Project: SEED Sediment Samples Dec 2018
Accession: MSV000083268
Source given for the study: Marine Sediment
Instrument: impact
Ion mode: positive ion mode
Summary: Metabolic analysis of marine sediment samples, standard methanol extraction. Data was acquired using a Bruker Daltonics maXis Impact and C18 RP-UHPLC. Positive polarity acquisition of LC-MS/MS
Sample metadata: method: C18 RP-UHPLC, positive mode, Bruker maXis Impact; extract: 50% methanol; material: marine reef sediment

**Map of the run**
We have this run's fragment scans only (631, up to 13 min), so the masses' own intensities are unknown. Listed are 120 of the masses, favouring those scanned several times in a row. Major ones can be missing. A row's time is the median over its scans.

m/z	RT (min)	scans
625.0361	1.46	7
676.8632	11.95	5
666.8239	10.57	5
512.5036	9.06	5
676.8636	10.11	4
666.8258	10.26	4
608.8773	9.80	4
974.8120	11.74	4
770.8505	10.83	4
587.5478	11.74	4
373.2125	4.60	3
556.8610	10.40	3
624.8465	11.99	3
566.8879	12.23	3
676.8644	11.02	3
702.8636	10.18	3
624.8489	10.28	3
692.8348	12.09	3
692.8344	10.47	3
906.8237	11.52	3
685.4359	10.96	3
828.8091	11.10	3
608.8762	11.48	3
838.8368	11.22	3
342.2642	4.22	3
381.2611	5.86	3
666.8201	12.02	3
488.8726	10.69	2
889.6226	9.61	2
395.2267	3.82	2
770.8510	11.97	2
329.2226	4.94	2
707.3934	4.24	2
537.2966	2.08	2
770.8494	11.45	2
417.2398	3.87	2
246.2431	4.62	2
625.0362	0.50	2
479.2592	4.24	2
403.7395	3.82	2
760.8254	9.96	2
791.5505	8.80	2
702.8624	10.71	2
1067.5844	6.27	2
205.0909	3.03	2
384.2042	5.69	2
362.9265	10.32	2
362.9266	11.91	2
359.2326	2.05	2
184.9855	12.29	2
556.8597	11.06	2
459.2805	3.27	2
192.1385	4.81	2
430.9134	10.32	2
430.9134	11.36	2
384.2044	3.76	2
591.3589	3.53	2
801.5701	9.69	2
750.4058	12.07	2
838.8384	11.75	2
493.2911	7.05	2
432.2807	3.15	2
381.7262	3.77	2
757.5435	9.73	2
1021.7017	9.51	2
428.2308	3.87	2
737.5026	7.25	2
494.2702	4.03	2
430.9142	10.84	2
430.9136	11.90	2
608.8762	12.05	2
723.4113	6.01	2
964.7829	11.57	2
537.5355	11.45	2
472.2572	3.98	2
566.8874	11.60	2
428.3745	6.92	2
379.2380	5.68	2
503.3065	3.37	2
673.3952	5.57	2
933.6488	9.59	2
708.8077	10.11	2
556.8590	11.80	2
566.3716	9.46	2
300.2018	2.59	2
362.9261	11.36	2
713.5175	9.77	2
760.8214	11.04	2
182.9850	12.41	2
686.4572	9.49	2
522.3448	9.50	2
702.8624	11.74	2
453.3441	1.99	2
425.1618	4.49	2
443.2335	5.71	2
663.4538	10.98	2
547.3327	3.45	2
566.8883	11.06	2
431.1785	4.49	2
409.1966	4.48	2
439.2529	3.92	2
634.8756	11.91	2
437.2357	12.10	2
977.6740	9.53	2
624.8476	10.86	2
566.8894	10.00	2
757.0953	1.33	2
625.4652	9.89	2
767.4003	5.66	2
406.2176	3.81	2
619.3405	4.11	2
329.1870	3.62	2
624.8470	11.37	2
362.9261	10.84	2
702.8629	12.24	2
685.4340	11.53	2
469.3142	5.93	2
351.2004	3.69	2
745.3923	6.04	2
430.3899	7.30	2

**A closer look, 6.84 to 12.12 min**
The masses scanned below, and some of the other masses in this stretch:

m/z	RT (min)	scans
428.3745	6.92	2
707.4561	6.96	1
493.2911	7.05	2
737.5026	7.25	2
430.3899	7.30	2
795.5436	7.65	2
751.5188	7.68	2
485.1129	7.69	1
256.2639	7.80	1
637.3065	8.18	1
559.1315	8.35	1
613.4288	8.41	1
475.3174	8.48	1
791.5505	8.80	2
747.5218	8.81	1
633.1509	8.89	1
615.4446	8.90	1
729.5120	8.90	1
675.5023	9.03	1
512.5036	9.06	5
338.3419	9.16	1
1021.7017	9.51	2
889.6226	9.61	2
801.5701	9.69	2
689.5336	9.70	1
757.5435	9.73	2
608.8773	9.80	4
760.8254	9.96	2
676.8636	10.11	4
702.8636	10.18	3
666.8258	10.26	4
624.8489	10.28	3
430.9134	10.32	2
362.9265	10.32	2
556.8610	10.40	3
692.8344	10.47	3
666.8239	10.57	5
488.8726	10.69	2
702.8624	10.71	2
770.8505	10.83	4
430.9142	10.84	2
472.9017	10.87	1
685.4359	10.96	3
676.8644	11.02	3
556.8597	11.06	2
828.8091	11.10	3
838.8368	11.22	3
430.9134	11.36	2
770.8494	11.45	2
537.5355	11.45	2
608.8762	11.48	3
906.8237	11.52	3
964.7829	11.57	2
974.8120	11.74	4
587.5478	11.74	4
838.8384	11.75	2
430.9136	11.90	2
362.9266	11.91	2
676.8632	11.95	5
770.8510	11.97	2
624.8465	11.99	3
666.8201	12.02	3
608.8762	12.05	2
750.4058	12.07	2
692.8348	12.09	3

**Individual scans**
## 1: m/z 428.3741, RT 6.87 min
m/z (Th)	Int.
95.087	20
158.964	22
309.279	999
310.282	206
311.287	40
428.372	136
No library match. Ranked ion formulas (unconfirmed): C25H50NO4+, score 0.63. If right, neutral C25H49NO4, [M+H]+.

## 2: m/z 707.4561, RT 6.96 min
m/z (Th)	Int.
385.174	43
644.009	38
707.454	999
Best ion formula, uncertain: C34H68NaO13+. A better scan would help confirm this.

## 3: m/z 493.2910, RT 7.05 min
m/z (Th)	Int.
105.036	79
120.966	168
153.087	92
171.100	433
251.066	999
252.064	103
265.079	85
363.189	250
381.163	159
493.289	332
C22H47NaO8P+; most likely C22H47O8P as [M+Na]+. No structure assigned.
Assigned peaks:
  493.289 precursor
  381.163 C14H31NaO8P+
  363.189 C15H33NaO6P+
  251.066 C7H17NaO6P+
  171.100 C7H16NaO3+

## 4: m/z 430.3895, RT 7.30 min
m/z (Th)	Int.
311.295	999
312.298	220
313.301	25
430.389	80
[M]+ of C25H52NO4; a weak lead is bis(2-hydroxyethyl)-methyl-(2-octadecanoyloxyethyl)azanium, CCCCCCCCCCCCCCCCCC(=O)OCC[N+](C)(CCO)CCO or something close to it.
Assigned peaks:
  430.389 precursor
  311.295 C20H39O2+

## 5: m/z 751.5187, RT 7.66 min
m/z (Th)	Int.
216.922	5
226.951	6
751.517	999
Best ion formula, uncertain: C37H76NaO13+. This ion alone may not settle the call.

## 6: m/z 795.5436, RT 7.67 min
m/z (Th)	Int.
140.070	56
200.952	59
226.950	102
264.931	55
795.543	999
Best ion formula, uncertain: C39H80NaO14+. This ion alone may not settle the call.

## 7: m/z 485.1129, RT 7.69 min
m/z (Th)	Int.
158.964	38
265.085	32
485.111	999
Best ion formula, uncertain: C23H21F3N2NaO3S+. This ion alone may not settle the call.
Assigned peaks:
  485.111 precursor
  158.964 C2HFN2NaO2S+

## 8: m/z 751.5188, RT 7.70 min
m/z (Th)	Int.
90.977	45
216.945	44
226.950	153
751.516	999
The ion is C37H76NaO13+. This ion alone may not settle the call.

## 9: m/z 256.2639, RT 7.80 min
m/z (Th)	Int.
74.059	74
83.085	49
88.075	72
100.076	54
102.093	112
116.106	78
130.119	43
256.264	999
The ion is C16H34NO+. A better scan would help confirm this.
Assigned peaks:
  256.264 precursor
  116.106 C6H14NO+
  100.076 C5H10NO+
  88.075 C4H10NO+
  83.085 C6H11+
  74.059 C3H8NO+

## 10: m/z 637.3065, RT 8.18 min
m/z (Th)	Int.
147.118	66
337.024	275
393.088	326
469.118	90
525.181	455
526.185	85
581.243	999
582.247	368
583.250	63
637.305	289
Best ion formula, uncertain: C33H51O8P2+.
Structure candidates for C33H50O8P2 [M+H]+, most likely first:
  CC(C)(C)c1ccc(OP2(=O)OCC3(CO2)COP(=O)(Oc2ccc(C(C)(C)C)cc2C(C)(C)C)OC3)c(C(C)(C)C)c1 (0.47)
  none of these (0.53)
Assigned peaks:
  637.305 precursor
  581.243 C29H43O8P2+ loss of C4H8
  525.181 C25H35O8P2+
  469.118 C21H27O8P2+
  337.024 C11H15O8P2+

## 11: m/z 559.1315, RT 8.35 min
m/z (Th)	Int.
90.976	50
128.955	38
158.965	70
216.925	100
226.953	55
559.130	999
Likely siloxane background ion. A better scan would help confirm this.

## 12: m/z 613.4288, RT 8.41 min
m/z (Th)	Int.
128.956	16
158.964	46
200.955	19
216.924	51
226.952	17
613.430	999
Best ion formula, uncertain: C32H62NaO9+. This ion alone may not settle the call.

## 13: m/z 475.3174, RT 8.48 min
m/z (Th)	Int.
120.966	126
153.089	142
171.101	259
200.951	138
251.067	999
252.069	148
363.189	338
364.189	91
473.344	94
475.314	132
C23H49NaO6P+; most likely C23H49O6P as [M+Na]+. No structure assigned.

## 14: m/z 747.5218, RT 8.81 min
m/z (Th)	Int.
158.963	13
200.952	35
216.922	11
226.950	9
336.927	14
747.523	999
Best ion formula, uncertain: C38H76NaO12+. A better scan would help confirm this.

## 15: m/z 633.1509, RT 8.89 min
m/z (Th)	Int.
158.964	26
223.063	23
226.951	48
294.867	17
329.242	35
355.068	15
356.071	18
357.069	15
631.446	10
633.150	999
Best ion formula, uncertain: C33H31Cl2N4O3S+. A better scan would help confirm this.
Structure candidates for C33H30Cl2N4O3S [M+H]+, most likely first:
  Cc1cc(C)c(C2C(C#N)=C(N)N(c3ccc(Cl)c([N+](=O)[O-])c3)C3=C2C(=O)CC(C)(C)C3)cc1CSc1ccc(Cl)cc1 (0.07)
  Cc1cc(CSc2ccc(Cl)cc2)c(C)c(C2C(C#N)=C(N)N(c3cc([N+](=O)[O-])ccc3Cl)C3=C2C(=O)CC(C)(C)C3)c1 (0.04)
  Cc1cc(C)c(C2C(C#N)=C(N)N(c3cc([N+](=O)[O-])ccc3Cl)C3=C2C(=O)CC(C)(C)C3)cc1CSc1ccc(Cl)cc1 (0.03)
  Cc1cc(C)c(C2C(C#N)=C(N)N(c3ccc(Cl)cc3[N+](=O)[O-])C3=C2C(=O)CC(C)(C)C3)cc1CSc1ccc(Cl)cc1 (0.03)
  none of these (0.83)
Assigned peaks:
  633.150 precursor
  355.068 C18H21Cl2OS+
  223.063 C11H12ClN2O+

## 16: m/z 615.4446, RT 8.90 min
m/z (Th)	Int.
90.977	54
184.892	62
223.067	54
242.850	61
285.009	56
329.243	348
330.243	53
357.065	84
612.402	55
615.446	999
Likely siloxane background ion. A better scan would help confirm this.

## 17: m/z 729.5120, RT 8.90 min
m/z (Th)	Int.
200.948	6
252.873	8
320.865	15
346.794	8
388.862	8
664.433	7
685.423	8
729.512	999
Best ion formula, uncertain: C38H74NaO11+. This ion alone may not settle the call.

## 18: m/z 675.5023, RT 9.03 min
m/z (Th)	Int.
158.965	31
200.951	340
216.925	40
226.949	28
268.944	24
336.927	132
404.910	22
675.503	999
Likely inorganic or metal-containing ion.

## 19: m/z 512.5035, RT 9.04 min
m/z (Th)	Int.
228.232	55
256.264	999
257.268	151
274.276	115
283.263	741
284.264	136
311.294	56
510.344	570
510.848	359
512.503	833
The ion is C32H66NO3+. A better scan would help confirm this.

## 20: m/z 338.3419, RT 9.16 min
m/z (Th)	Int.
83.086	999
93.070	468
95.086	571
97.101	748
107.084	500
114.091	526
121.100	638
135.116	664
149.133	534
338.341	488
C22H44NO+; most likely C22H43NO as [M+H]+. No structure assigned. Likely class: Fatty Acyls.
Assigned peaks:
  338.341 precursor
  149.133 C11H17+
  135.116 C10H15+
  121.100 C9H13+
  114.091 C6H12NO+
  107.084 C8H11+
  97.101 C7H13+
  95.086 C7H11+
  93.070 C7H9+
  83.086 C6H11+

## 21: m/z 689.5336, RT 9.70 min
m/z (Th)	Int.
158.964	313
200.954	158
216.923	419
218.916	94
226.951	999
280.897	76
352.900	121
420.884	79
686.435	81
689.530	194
Likely inorganic or metal-containing ion.

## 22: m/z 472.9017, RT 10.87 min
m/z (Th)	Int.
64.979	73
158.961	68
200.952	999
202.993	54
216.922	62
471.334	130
Likely inorganic or metal-containing ion.

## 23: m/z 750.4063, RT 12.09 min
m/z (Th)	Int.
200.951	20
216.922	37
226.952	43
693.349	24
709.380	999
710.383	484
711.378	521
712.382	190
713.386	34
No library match. Ranked ion formulas (unconfirmed): C37H61NNaO13+, score 0.09.

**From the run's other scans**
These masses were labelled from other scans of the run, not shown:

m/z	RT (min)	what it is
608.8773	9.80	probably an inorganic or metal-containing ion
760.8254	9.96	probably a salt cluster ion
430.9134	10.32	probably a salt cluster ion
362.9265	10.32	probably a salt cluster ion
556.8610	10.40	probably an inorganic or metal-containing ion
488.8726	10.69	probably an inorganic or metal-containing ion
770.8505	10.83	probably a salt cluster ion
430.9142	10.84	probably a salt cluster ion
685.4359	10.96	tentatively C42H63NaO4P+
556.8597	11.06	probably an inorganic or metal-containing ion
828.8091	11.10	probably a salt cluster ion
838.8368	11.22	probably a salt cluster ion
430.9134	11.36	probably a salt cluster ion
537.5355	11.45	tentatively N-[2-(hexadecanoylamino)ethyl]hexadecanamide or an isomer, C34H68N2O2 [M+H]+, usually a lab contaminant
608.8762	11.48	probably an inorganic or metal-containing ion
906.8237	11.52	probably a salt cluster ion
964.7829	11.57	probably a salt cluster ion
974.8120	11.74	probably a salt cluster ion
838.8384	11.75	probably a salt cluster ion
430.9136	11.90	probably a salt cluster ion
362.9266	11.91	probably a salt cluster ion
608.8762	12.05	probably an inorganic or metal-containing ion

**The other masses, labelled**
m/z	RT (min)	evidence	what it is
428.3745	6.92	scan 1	unlabelled
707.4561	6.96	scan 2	tentatively C34H68NaO13+
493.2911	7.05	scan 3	probably C22H47O8P [M+Na]+
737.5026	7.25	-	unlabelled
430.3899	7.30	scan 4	tentatively bis(2-hydroxyethyl)-methyl-(2-octadecanoyloxyethyl)azanium or an isomer, C25H52NO4 [M]+, usually a lab contaminant
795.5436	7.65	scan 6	tentatively C39H80NaO14+
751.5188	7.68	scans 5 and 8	tentatively C37H76NaO13+
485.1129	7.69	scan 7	tentatively C23H21F3N2NaO3S+
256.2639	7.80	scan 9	probably C16H34NO+
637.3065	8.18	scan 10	tentatively C33H51O8P2+
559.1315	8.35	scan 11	probably a siloxane background ion
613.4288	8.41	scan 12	tentatively C32H62NaO9+
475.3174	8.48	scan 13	probably C23H49O6P [M+Na]+
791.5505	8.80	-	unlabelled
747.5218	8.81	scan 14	tentatively C38H76NaO12+
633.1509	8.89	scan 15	tentatively C33H31Cl2N4O3S+
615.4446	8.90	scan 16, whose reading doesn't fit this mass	unlabelled
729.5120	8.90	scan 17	tentatively C38H74NaO11+
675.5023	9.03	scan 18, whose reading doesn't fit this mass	unlabelled
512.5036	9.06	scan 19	probably C32H66NO3+
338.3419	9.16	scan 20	probably C22H43NO [M+H]+
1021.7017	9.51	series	probably a PEG-type polymer or detergent, one of a series 44.026 Da apart in neutral mass
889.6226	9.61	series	probably a PEG-type polymer or detergent, one of a series 44.026 Da apart in neutral mass
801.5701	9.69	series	probably a PEG-type polymer or detergent, one of a series 44.026 Da apart in neutral mass
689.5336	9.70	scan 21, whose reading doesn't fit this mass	unlabelled
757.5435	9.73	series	probably a PEG-type polymer or detergent, one of a series 44.026 Da apart in neutral mass
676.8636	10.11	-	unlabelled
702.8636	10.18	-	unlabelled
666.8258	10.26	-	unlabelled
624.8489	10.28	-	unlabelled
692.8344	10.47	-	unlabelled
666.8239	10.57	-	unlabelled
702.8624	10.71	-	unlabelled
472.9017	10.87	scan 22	probably an inorganic or metal-containing ion
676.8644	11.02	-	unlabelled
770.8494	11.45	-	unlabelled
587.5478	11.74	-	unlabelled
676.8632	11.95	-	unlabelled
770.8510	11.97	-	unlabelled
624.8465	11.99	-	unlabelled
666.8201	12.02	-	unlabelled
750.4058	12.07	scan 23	unlabelled
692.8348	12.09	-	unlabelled